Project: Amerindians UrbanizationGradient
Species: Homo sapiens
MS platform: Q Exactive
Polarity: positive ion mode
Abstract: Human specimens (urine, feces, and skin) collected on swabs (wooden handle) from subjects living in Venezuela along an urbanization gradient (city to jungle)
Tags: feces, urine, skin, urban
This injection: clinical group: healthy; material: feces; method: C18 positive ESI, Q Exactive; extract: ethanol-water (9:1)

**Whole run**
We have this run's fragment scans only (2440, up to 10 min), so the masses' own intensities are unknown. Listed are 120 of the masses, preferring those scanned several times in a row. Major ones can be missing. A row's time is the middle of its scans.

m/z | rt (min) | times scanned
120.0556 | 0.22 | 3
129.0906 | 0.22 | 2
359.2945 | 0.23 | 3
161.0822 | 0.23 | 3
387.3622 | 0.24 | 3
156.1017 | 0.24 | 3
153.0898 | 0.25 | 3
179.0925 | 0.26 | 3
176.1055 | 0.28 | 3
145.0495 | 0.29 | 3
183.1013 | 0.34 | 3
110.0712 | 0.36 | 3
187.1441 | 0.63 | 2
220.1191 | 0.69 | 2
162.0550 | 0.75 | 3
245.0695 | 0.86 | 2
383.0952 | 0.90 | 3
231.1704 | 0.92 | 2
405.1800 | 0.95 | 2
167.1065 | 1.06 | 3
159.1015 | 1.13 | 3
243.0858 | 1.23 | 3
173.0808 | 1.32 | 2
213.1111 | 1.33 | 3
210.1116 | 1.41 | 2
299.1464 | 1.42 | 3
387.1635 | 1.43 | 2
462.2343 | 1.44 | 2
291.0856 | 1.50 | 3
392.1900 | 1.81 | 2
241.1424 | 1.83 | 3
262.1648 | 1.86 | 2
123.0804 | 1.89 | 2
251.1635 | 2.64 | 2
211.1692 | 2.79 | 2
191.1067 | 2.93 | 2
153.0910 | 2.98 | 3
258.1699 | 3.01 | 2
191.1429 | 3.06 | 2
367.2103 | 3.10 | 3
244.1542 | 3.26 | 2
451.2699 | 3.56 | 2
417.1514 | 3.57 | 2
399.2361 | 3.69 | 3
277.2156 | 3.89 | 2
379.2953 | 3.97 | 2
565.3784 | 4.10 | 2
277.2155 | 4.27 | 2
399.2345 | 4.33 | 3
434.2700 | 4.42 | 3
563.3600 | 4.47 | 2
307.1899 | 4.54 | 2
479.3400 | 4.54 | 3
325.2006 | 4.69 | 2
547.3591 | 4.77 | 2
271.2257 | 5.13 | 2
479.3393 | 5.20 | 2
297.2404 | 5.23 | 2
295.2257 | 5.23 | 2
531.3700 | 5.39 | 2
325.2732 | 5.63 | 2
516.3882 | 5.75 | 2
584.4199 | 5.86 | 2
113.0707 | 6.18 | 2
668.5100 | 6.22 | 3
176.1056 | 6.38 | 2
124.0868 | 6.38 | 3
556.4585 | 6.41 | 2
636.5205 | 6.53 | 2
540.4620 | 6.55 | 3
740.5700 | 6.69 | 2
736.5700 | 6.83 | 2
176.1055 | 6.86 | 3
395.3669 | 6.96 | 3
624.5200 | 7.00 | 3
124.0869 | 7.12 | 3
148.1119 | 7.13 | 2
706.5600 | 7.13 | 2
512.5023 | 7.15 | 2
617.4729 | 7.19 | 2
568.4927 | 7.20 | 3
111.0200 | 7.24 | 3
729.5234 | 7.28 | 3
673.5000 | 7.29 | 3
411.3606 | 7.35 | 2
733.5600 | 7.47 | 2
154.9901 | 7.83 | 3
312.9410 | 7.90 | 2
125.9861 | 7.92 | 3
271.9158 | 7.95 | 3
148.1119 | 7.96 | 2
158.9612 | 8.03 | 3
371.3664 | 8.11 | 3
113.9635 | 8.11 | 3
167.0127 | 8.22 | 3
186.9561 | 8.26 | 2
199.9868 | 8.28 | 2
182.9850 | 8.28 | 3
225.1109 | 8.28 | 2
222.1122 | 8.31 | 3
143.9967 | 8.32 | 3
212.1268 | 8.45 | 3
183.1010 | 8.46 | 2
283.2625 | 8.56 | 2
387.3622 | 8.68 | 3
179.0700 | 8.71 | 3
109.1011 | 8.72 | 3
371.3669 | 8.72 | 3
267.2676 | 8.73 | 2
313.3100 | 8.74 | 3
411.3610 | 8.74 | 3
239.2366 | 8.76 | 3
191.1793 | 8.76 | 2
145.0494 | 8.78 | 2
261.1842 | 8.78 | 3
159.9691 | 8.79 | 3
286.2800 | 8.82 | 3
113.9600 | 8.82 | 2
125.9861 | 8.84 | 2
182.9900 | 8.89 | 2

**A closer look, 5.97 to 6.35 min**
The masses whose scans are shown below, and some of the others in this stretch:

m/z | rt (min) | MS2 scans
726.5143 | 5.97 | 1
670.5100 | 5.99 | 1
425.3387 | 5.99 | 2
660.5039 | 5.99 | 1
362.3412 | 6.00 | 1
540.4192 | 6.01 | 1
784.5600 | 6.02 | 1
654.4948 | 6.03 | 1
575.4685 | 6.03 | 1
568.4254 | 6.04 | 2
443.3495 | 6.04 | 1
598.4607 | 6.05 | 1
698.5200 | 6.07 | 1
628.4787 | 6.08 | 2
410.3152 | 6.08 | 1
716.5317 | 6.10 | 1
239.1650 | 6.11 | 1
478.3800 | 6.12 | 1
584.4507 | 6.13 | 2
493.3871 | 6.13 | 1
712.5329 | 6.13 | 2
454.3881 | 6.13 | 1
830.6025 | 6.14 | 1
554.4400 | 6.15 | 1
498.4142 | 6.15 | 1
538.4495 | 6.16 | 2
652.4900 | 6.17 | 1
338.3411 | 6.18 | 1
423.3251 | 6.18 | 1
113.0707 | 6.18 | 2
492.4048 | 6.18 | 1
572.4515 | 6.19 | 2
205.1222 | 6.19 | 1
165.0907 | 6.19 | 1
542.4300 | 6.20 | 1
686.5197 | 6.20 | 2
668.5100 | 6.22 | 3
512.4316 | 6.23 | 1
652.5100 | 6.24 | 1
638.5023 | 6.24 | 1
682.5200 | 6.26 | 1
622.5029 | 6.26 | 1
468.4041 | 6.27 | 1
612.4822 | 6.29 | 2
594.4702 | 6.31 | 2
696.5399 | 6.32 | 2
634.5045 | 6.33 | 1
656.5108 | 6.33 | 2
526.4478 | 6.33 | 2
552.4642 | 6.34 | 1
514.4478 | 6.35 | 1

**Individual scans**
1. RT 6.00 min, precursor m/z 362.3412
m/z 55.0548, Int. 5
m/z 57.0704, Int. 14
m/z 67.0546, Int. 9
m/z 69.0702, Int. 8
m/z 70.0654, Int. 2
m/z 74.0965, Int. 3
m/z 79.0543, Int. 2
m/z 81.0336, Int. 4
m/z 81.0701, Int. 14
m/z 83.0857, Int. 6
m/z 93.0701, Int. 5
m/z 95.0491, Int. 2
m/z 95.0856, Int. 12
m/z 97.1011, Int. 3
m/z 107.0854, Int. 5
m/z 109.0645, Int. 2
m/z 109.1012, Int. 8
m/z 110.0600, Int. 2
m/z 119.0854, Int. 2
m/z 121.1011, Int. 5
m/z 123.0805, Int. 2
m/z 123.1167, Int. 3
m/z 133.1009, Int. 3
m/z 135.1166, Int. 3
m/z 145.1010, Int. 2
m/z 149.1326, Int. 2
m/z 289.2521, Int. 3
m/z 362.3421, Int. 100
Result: Ion C24H44NO+, likely [M+H]+ of C24H43NO; structure open. (p = 0.93).
Peak formulas, by exact mass:
- 55.0548: C4H7+
- 57.0704: C4H9+
- 67.0546: C5H7+
- 69.0702: C5H9+
- 70.0654: C4H8N+
- 74.0965: C4H12N+
- 79.0543: C6H7+
- 81.0336: C5H5O+
- 81.0701: C6H9+
- 83.0857: C6H11+
- 93.0701: C7H9+
- 95.0491: C6H7O+
- 95.0856: C7H11+
- 97.1011: C7H13+
- 107.0854: C8H11+
- 109.0645: C7H9O+
- 109.1012: C8H13+
- 110.0600: C6H8NO+
- 119.0854: C9H11+
- 123.1167: C9H15+
- 145.1010: C11H13+
- 149.1326: C11H17+
- 289.2521: C20H33O+ loss of C4H11N
- 362.3421: C24H44NO+ (precursor)

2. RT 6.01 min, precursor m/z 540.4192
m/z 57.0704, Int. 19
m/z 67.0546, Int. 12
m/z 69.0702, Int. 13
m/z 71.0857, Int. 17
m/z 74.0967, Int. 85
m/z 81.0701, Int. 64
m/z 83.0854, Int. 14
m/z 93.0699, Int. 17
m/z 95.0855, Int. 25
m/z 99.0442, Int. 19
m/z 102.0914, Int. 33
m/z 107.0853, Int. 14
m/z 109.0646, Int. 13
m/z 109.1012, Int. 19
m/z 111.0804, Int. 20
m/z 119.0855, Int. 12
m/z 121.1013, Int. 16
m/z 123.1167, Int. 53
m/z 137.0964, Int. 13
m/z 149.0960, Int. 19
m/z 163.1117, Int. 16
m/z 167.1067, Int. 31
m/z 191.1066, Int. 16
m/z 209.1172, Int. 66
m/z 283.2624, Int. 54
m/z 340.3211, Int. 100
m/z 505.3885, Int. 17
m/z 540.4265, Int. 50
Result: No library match. No confident formula. Low-mass fragments fit 137.0964 C9H13O+, 123.1167 C9H15+, 119.0855 C9H11+, 111.0804 C7H11O+, 109.1012 C8H13+, 107.0853 C8H11+, 102.0914 C5H12NO+, 99.0442 C5H7O2+, 95.0855 C7H11+, 93.0699 C7H9+, 83.0854 C6H11+, 81.0701 C6H9+, 74.0967 C4H12N+, 71.0857 C5H11+, 69.0702 C5H9+, 67.0546 C5H7+, 57.0704 C4H9+.

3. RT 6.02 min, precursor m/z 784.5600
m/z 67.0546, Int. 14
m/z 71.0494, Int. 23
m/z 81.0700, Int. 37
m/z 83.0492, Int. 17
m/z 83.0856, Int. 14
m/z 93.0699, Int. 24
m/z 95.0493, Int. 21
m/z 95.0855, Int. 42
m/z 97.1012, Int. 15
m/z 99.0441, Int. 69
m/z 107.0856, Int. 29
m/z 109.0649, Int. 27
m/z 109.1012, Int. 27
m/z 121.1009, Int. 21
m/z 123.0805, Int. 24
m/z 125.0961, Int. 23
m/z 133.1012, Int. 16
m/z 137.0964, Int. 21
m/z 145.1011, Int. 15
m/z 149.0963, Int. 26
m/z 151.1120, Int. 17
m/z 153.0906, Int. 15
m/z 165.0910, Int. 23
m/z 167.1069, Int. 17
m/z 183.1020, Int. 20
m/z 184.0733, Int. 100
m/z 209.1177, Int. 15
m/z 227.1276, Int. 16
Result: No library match. No confident formula. Low-mass fragments fit 151.1120 C10H15O+, 149.0963 C10H13O+, 145.1011 C11H13+, 137.0964 C9H13O+, 109.1012 C8H13+, 109.0649 C7H9O+, 107.0856 C8H11+, 99.0441 C5H7O2+, 97.1012 C7H13+, 95.0855 C7H11+, 95.0493 C6H7O+, 93.0699 C7H9+, 83.0856 C6H11+, 83.0492 C5H7O+, 81.0700 C6H9+, 71.0494 C4H7O+, 67.0546 C5H7+.

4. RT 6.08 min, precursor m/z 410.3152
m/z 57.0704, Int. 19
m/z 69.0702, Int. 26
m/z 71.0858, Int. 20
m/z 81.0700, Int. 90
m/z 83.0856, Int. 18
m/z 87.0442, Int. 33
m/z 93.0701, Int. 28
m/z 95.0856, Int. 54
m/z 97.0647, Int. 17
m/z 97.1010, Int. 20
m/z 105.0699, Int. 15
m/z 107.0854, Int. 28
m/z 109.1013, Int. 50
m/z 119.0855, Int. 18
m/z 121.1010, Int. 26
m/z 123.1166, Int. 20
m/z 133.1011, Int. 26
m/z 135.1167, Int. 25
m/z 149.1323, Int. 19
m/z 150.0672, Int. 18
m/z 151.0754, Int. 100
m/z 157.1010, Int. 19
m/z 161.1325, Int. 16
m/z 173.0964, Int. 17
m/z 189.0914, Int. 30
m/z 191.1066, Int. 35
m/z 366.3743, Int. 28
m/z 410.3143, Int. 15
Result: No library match. No confident formula. Low-mass fragments fit 161.1325 C12H17+, 157.1010 C12H13+, 149.1323 C11H17+, 123.1166 C9H15+, 119.0855 C9H11+, 109.1013 C8H13+, 107.0854 C8H11+, 105.0699 C8H9+, 97.1010 C7H13+, 95.0856 C7H11+, 93.0701 C7H9+, 87.0442 C4H7O2+, 83.0856 C6H11+, 81.0700 C6H9+, 71.0858 C5H11+, 69.0702 C5H9+, 57.0704 C4H9+.

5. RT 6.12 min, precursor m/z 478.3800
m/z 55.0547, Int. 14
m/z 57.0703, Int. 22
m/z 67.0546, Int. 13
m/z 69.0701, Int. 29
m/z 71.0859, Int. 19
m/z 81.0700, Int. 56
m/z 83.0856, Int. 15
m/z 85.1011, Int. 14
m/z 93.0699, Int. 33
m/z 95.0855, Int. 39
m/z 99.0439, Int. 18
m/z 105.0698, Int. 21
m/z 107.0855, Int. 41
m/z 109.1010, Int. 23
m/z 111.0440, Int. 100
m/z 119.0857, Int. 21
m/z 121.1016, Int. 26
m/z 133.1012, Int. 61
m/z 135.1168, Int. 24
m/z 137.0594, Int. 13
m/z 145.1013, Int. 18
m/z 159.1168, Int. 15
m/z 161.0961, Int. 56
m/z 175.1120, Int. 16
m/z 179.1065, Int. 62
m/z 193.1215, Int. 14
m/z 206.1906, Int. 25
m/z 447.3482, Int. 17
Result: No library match. Tentative formulas, best first: C29H53NO2P+, score 0.30. Low-mass fragments fit 159.1168 C12H15+, 145.1013 C11H13+, 119.0857 C9H11+, 111.0440 C6H7O2+, 109.1010 C8H13+, 107.0855 C8H11+, 105.0698 C8H9+, 95.0855 C7H11+, 93.0699 C7H9+, 85.1011 C6H13+, 83.0856 C6H11+, 81.0700 C6H9+, 71.0859 C5H11+, 69.0701 C5H9+, 67.0546 C5H7+, 57.0703 C4H9+, 55.0547 C4H7+.

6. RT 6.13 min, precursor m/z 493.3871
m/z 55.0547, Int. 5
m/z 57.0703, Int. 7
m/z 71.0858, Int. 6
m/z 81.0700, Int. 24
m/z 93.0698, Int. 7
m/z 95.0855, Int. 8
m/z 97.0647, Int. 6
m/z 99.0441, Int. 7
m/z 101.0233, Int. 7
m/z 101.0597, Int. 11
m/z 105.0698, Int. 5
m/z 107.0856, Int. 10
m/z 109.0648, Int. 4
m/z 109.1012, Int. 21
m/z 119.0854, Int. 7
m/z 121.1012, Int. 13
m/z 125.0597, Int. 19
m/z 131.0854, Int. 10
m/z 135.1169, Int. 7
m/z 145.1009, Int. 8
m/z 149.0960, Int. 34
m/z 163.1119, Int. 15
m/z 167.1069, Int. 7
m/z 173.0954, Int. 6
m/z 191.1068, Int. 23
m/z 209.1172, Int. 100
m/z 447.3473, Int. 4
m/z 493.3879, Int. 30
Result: Tentative composition C30H53O5+. This ion alone may not settle the call. (p = 0.52).
Peak formulas, by exact mass:
- 55.0547: C4H7+
- 57.0703: C4H9+
- 71.0858: C5H11+
- 81.0700: C6H9+
- 93.0698: C7H9+
- 95.0855: C7H11+
- 97.0647: C6H9O+
- 99.0441: C5H7O2+
- 101.0233: C4H5O3+
- 101.0597: C5H9O2+
- 105.0698: C8H9+
- 107.0856: C8H11+
- 109.0648: C7H9O+
- 109.1012: C8H13+
- 119.0854: C9H11+
- 125.0597: C7H9O2+
- 131.0854: C10H11+
- 145.1009: C11H13+
- 149.0960: C10H13O+
- 163.1119: C11H15O+
- 167.1069: C10H15O2+
- 173.0954: C12H13O+
- 191.1068: C12H15O2+
- 209.1172: C12H17O3+
- 447.3473: C28H47O4+ loss of C2H6O
- 493.3879: C30H53O5+ (precursor)

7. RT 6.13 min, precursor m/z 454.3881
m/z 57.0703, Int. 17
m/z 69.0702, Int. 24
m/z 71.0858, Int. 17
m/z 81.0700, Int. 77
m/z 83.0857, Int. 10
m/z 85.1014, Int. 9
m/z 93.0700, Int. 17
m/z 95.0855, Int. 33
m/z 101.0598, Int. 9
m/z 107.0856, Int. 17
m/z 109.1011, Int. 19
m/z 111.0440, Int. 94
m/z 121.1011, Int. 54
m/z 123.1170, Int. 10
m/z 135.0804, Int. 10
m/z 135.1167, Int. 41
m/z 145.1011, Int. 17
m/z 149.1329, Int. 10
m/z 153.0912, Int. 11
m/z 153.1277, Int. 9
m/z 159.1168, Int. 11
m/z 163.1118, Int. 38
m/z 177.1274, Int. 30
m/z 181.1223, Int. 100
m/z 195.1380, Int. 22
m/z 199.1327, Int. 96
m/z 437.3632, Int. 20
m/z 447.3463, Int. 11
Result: Composition C27H52NO4+; not identified further. (p = 0.97).
Peak formulas, by exact mass:
- 57.0703: C4H9+
- 69.0702: C5H9+
- 71.0858: C5H11+
- 81.0700: C6H9+
- 83.0857: C6H11+
- 85.1014: C6H13+
- 93.0700: C7H9+
- 95.0855: C7H11+
- 101.0598: C5H9O2+
- 107.0856: C8H11+
- 109.1011: C8H13+
- 111.0440: C6H7O2+
- 123.1170: C9H15+
- 135.0804: C9H11O+
- 145.1011: C11H13+
- 149.1329: C11H17+
- 153.0912: C9H13O2+
- 153.1277: C10H17O+
- 159.1168: C12H15+
- 163.1118: C11H15O+
- 177.1274: C12H17O+
- 181.1223: C11H17O2+
- 195.1380: C12H19O2+
- 199.1327: C11H19O3+
- 437.3632: C27H49O4+ loss of NH3

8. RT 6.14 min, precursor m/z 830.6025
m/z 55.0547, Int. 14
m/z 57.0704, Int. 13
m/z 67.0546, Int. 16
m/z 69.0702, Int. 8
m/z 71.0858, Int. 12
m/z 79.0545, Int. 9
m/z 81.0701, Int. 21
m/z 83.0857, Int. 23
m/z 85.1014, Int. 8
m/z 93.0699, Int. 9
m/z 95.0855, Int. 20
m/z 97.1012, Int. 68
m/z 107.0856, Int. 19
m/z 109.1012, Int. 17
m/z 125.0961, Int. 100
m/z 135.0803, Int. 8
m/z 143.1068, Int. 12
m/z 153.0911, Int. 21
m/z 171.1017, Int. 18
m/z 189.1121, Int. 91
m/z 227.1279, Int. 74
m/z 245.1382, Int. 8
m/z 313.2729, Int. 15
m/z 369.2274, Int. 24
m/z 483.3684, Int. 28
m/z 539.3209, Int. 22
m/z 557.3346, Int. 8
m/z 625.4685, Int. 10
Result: Tentative composition C45H84NO12+. (p = 0.56).
Peak formulas, by exact mass:
- 55.0547: C4H7+
- 57.0704: C4H9+
- 67.0546: C5H7+
- 69.0702: C5H9+
- 71.0858: C5H11+
- 79.0545: C6H7+
- 81.0701: C6H9+
- 83.0857: C6H11+
- 85.1014: C6H13+
- 93.0699: C7H9+
- 95.0855: C7H11+
- 97.1012: C7H13+
- 107.0856: C8H11+
- 109.1012: C8H13+
- 135.0803: C9H11O+
- 143.1068: C8H15O2+
- 153.0911: C9H13O2+
- 171.1017: C9H15O3+
- 189.1121: C9H17O4+
- 227.1279: C12H19O4+
- 245.1382: C12H21O5+
- 313.2729: C19H37O3+
- 369.2274: C20H33O6+
- 483.3684: C28H51O6+
- 557.3346: C29H49O10+
- 625.4685: C36H65O8+

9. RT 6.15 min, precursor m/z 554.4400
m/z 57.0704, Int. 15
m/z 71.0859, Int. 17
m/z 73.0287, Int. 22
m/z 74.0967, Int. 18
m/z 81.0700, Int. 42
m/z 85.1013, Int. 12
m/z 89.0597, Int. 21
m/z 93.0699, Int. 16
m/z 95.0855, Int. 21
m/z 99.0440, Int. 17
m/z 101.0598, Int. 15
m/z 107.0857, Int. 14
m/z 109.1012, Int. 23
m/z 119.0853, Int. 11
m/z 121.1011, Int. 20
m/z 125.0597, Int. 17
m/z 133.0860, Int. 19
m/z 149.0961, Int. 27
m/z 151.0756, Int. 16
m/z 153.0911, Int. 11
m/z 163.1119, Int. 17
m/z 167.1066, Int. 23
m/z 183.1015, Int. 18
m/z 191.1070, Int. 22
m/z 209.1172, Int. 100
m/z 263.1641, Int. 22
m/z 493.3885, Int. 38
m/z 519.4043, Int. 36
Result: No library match. No confident formula. Mass differences fit H2O + NH3 to 519.4043. Low-mass fragments fit 163.1119 C11H15O+, 149.0961 C10H13O+, 125.0597 C7H9O2+, 119.0853 C9H11+, 109.1012 C8H13+, 107.0857 C8H11+, 101.0598 C5H9O2+, 99.0440 C5H7O2+, 95.0855 C7H11+, 93.0699 C7H9+, 89.0597 C4H9O2+, 85.1013 C6H13+, 81.0700 C6H9+, 74.0967 C4H12N+, 73.0287 C3H5O2+, 71.0859 C5H11+, 57.0704 C4H9+. Commonly read as 89.0597 (polyethylene glycol unit), though other structures fit.

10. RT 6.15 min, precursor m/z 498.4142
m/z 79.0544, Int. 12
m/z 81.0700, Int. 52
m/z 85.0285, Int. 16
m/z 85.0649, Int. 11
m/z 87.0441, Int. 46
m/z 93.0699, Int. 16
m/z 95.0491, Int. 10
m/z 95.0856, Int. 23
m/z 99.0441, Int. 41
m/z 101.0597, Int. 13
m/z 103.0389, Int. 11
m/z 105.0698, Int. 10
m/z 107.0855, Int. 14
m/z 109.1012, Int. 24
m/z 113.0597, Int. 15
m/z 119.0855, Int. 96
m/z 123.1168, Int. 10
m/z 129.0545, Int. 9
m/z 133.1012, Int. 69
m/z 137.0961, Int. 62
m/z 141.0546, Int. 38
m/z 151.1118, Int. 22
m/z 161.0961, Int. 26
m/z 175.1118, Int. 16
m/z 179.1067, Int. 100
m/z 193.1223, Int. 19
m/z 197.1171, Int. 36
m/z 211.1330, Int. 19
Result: Tentative composition C29H56NO5+. This ion alone may not settle the call. (p = 0.69).
Peak formulas, by exact mass:
- 79.0544: C6H7+
- 81.0700: C6H9+
- 85.0285: C4H5O2+
- 85.0649: C5H9O+
- 87.0441: C4H7O2+
- 93.0699: C7H9+
- 95.0491: C6H7O+
- 95.0856: C7H11+
- 99.0441: C5H7O2+
- 101.0597: C5H9O2+
- 103.0389: C4H7O3+
- 105.0698: C8H9+
- 107.0855: C8H11+
- 109.1012: C8H13+
- 113.0597: C6H9O2+
- 119.0855: C9H11+
- 123.1168: C9H15+
- 129.0545: C6H9O3+
- 137.0961: C9H13O+
- 141.0546: C7H9O3+
- 151.1118: C10H15O+
- 161.0961: C11H13O+
- 175.1118: C12H15O+
- 179.1067: C11H15O2+
- 193.1223: C12H17O2+
- 197.1171: C11H17O3+
- 211.1330: C12H19O3+

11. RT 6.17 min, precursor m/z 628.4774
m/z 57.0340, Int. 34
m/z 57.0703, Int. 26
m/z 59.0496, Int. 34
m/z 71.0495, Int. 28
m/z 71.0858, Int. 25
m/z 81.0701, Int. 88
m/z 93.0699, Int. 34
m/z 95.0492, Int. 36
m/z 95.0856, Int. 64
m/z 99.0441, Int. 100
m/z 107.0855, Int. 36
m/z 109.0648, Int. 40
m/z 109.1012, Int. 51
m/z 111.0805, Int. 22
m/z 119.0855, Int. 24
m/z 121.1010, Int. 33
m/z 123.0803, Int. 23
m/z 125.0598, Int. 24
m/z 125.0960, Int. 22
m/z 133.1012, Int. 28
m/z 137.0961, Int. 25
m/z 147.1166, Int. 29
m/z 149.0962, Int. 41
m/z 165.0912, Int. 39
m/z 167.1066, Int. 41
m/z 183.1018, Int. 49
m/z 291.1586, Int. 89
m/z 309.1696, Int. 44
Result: Tentative composition C35H66NO8+. (p = 0.64).
Peak formulas, by exact mass:
- 57.0340: C3H5O+
- 57.0703: C4H9+
- 59.0496: C3H7O+
- 71.0495: C4H7O+
- 71.0858: C5H11+
- 81.0701: C6H9+
- 93.0699: C7H9+
- 95.0492: C6H7O+
- 95.0856: C7H11+
- 99.0441: C5H7O2+
- 107.0855: C8H11+
- 109.0648: C7H9O+
- 109.1012: C8H13+
- 111.0805: C7H11O+
- 119.0855: C9H11+
- 125.0598: C7H9O2+
- 137.0961: C9H13O+
- 147.1166: C11H15+
- 149.0962: C10H13O+
- 165.0912: C10H13O2+
- 167.1066: C10H15O2+
- 183.1018: C10H15O3+
- 291.1586: C17H23O4+
- 309.1696: C17H25O5+

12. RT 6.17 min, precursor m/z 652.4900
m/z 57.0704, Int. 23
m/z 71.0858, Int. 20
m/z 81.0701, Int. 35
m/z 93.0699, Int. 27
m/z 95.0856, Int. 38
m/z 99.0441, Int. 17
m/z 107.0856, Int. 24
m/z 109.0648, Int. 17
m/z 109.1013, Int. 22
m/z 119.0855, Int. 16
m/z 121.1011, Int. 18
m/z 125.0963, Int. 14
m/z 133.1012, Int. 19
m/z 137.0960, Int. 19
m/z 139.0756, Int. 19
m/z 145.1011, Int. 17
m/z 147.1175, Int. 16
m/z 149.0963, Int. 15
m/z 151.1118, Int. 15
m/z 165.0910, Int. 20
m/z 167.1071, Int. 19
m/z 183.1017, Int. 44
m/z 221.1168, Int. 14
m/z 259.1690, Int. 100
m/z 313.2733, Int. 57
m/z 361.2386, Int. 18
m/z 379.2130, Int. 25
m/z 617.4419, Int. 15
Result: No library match. Tentative formulas, best first: C34H71NO8P+, score 0.25; C36H66N3O7+, score 0.09. Low-mass fragments fit 151.1118 C10H15O+, 149.0963 C10H13O+, 147.1175 C11H15+, 145.1011 C11H13+, 119.0855 C9H11+, 109.1013 C8H13+, 109.0648 C7H9O+, 107.0856 C8H11+, 99.0441 C5H7O2+, 95.0856 C7H11+, 93.0699 C7H9+, 81.0701 C6H9+, 71.0858 C5H11+, 57.0704 C4H9+.

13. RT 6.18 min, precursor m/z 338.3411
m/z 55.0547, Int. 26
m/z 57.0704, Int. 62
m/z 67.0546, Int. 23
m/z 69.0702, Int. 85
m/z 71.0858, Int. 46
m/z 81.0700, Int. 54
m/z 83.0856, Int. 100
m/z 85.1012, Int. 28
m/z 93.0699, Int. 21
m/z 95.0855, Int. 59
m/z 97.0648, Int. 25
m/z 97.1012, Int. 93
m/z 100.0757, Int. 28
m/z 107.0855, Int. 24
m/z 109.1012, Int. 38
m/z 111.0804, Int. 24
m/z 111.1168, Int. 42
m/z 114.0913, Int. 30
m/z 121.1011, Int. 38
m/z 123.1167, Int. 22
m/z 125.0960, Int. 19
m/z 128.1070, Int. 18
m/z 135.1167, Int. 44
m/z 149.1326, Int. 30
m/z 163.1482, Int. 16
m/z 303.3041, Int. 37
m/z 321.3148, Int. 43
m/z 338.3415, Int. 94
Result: Ion C22H44NO+, likely [M+H]+ of C22H43NO; structure open. (p = 0.95).
Peak formulas, by exact mass:
- 55.0547: C4H7+
- 57.0704: C4H9+
- 67.0546: C5H7+
- 69.0702: C5H9+
- 71.0858: C5H11+
- 81.0700: C6H9+
- 83.0856: C6H11+
- 85.1012: C6H13+
- 93.0699: C7H9+
- 95.0855: C7H11+
- 97.0648: C6H9O+
- 97.1012: C7H13+
- 100.0757: C5H10NO+
- 107.0855: C8H11+
- 109.1012: C8H13+
- 111.0804: C7H11O+
- 111.1168: C8H15+
- 114.0913: C6H12NO+
- 123.1167: C9H15+
- 128.1070: C7H14NO+
- 149.1326: C11H17+
- 163.1482: C12H19+
- 303.3041: C22H39+ loss of H2O + NH3
- 321.3148: C22H41O+ loss of NH3
- 338.3415: C22H44NO+ (precursor)

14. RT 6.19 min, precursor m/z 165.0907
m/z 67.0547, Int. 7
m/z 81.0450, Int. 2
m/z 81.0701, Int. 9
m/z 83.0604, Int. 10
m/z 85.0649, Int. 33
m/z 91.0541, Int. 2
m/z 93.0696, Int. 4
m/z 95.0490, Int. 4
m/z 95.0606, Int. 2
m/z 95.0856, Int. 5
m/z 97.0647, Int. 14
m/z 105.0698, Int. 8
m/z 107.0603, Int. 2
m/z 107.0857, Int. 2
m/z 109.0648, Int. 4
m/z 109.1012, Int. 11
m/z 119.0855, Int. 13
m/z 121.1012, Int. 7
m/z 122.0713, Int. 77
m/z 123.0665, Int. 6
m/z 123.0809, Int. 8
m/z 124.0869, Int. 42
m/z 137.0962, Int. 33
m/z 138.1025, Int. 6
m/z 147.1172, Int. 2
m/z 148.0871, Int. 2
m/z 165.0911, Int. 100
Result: Composition C10H13O2+; not identified further.

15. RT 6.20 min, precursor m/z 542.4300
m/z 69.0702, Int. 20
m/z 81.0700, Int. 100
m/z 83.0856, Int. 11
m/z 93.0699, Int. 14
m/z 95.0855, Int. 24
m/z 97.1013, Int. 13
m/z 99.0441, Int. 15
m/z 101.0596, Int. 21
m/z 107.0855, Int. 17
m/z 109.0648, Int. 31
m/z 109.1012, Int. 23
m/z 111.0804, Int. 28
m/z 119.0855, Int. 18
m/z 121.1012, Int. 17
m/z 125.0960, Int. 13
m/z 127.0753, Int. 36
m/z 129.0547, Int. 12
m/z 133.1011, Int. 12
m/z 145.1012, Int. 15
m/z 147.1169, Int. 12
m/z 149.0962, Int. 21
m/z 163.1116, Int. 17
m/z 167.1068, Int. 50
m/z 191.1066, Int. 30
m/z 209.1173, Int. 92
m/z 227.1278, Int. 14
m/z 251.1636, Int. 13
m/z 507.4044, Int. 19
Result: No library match. No confident formula. Low-mass fragments fit 149.0962 C10H13O+, 147.1169 C11H15+, 145.1012 C11H13+, 129.0547 C6H9O3+, 119.0855 C9H11+, 111.0804 C7H11O+, 109.1012 C8H13+, 109.0648 C7H9O+, 107.0855 C8H11+, 101.0596 C5H9O2+, 99.0441 C5H7O2+, 97.1013 C7H13+, 95.0855 C7H11+, 93.0699 C7H9+, 83.0856 C6H11+, 81.0700 C6H9+, 69.0702 C5H9+.

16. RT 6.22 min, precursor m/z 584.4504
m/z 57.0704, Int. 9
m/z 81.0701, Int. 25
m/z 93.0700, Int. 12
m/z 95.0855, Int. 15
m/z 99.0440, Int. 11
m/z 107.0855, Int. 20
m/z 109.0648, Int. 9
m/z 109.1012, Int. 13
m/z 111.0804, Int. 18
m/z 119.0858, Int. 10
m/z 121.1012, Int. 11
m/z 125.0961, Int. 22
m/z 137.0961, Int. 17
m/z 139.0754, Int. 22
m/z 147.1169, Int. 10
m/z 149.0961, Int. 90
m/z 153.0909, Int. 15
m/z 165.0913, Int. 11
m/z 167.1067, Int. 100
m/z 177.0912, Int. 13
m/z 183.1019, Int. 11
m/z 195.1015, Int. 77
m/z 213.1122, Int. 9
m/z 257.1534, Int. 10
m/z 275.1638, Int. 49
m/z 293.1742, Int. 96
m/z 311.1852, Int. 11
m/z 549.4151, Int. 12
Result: Tentative composition C33H62NO7+. (p = 0.58).
Peak formulas, by exact mass:
- 57.0704: C4H9+
- 81.0701: C6H9+
- 93.0700: C7H9+
- 95.0855: C7H11+
- 99.0440: C5H7O2+
- 107.0855: C8H11+
- 109.0648: C7H9O+
- 109.1012: C8H13+
- 111.0804: C7H11O+
- 119.0858: C9H11+
- 137.0961: C9H13O+
- 139.0754: C8H11O2+
- 147.1169: C11H15+
- 149.0961: C10H13O+
- 153.0909: C9H13O2+
- 165.0913: C10H13O2+
- 167.1067: C10H15O2+
- 177.0912: C11H13O2+
- 183.1019: C10H15O3+
- 195.1015: C11H15O3+
- 213.1122: C11H17O4+
- 257.1534: C17H21O2+
- 275.1638: C17H23O3+
- 293.1742: C17H25O4+
- 311.1852: C17H27O5+
- 549.4151: C33H57O6+ loss of H2O + NH3

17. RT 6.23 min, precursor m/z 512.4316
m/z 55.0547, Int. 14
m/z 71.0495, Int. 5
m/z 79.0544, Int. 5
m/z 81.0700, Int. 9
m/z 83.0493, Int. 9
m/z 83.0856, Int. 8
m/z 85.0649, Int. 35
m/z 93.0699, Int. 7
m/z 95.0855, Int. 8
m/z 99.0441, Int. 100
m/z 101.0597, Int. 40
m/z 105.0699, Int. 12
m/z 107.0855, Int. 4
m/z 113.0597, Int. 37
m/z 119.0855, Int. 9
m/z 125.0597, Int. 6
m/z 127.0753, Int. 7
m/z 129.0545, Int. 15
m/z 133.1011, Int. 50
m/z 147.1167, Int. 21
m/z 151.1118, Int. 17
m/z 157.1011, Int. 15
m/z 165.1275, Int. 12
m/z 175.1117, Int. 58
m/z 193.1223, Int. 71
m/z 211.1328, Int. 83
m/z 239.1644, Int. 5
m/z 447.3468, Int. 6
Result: Ion C30H58NO5+, likely [M+NH4]+ of C30H54O5; structure open. (p = 0.78).
Peak formulas, by exact mass:
- 55.0547: C4H7+
- 71.0495: C4H7O+
- 79.0544: C6H7+
- 81.0700: C6H9+
- 83.0493: C5H7O+
- 83.0856: C6H11+
- 85.0649: C5H9O+
- 93.0699: C7H9+
- 95.0855: C7H11+
- 99.0441: C5H7O2+
- 101.0597: C5H9O2+
- 105.0699: C8H9+
- 107.0855: C8H11+
- 113.0597: C6H9O2+
- 119.0855: C9H11+
- 125.0597: C7H9O2+
- 127.0753: C7H11O2+
- 129.0545: C6H9O3+
- 147.1167: C11H15+
- 151.1118: C10H15O+
- 157.1011: C12H13+
- 165.1275: C11H17O+
- 175.1117: C12H15O+
- 193.1223: C12H17O2+
- 211.1328: C12H19O3+
- 239.1644: C14H23O3+

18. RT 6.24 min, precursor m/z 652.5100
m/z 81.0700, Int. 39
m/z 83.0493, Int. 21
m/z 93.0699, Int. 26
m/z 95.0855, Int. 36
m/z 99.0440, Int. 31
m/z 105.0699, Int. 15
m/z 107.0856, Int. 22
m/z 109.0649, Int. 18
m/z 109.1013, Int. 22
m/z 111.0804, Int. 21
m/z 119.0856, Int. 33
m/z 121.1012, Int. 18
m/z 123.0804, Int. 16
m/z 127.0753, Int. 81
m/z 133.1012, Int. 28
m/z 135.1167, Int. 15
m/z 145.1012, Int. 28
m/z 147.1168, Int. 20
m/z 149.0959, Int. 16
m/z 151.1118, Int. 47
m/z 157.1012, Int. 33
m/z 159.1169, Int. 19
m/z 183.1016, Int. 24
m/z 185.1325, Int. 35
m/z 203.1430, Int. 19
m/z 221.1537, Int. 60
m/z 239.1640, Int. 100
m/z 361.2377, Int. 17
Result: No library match. No confident formula. Low-mass fragments fit 159.1169 C12H15+, 157.1012 C12H13+, 151.1118 C10H15O+, 147.1168 C11H15+, 145.1012 C11H13+, 127.0753 C7H11O2+, 119.0856 C9H11+, 109.1013 C8H13+, 109.0649 C7H9O+, 107.0856 C8H11+, 105.0699 C8H9+, 99.0440 C5H7O2+, 95.0855 C7H11+, 93.0699 C7H9+, 83.0493 C5H7O+, 81.0700 C6H9+.

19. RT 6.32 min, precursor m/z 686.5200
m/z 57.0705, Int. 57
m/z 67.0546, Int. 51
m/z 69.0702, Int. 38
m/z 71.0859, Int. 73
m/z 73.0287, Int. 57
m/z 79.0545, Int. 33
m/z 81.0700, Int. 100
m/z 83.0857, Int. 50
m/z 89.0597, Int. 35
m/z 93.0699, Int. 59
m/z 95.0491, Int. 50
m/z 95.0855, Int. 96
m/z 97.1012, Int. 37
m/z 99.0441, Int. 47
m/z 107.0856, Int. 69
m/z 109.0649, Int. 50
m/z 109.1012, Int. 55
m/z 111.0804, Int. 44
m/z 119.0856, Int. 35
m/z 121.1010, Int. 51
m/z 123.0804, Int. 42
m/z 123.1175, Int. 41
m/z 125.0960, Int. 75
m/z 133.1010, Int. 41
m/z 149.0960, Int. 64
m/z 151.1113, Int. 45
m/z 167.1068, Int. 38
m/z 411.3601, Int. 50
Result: Tentative composition C38H72NO9+.
Peak formulas, by exact mass:
- 57.0705: C4H9+
- 67.0546: C5H7+
- 69.0702: C5H9+
- 71.0859: C5H11+
- 73.0287: C3H5O2+
- 79.0545: C6H7+
- 81.0700: C6H9+
- 83.0857: C6H11+
- 93.0699: C7H9+
- 95.0491: C6H7O+
- 95.0855: C7H11+
- 97.1012: C7H13+
- 99.0441: C5H7O2+
- 107.0856: C8H11+
- 109.0649: C7H9O+
- 109.1012: C8H13+
- 111.0804: C7H11O+
- 119.0856: C9H11+
- 123.1175: C9H15+
- 149.0960: C10H13O+
- 151.1113: C10H15O+
- 167.1068: C10H15O2+

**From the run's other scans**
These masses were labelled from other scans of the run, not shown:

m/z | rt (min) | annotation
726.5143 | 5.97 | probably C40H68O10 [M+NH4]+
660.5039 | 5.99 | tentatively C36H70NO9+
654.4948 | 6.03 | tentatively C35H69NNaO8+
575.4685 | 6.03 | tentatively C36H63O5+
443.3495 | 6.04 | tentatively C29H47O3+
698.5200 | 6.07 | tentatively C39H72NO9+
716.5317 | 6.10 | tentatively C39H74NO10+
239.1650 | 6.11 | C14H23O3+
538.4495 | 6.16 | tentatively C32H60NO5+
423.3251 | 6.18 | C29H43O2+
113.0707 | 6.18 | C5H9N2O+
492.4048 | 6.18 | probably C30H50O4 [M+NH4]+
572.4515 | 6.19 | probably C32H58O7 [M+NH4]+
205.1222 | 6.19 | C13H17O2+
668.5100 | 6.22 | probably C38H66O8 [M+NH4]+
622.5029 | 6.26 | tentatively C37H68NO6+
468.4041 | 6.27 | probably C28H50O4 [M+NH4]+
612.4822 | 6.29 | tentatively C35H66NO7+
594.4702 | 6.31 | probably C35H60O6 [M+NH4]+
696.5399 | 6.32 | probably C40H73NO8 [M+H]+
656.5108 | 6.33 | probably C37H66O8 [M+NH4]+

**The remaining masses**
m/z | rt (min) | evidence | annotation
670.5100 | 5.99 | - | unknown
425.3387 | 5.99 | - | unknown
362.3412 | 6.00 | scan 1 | probably C24H43NO [M+H]+
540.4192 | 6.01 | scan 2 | unknown
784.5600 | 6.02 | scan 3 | unknown
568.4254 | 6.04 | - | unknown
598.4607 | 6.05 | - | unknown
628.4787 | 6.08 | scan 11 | tentatively C35H66NO8+
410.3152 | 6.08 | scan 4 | unknown
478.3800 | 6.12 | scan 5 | unknown
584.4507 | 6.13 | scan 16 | tentatively C33H62NO7+
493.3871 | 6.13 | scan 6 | tentatively C30H53O5+
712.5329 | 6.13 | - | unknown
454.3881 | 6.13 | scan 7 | C27H52NO4+
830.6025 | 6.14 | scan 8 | tentatively C45H84NO12+
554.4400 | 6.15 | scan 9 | unknown
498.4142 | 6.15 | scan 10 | tentatively C29H56NO5+
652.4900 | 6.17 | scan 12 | unknown
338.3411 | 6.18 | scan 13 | probably C22H43NO [M+H]+
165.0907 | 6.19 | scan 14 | probably C10H13O2+
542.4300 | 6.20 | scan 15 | unknown
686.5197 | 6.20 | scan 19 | tentatively C38H72NO9+
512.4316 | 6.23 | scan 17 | probably C30H54O5 [M+NH4]+
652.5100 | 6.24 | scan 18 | unknown
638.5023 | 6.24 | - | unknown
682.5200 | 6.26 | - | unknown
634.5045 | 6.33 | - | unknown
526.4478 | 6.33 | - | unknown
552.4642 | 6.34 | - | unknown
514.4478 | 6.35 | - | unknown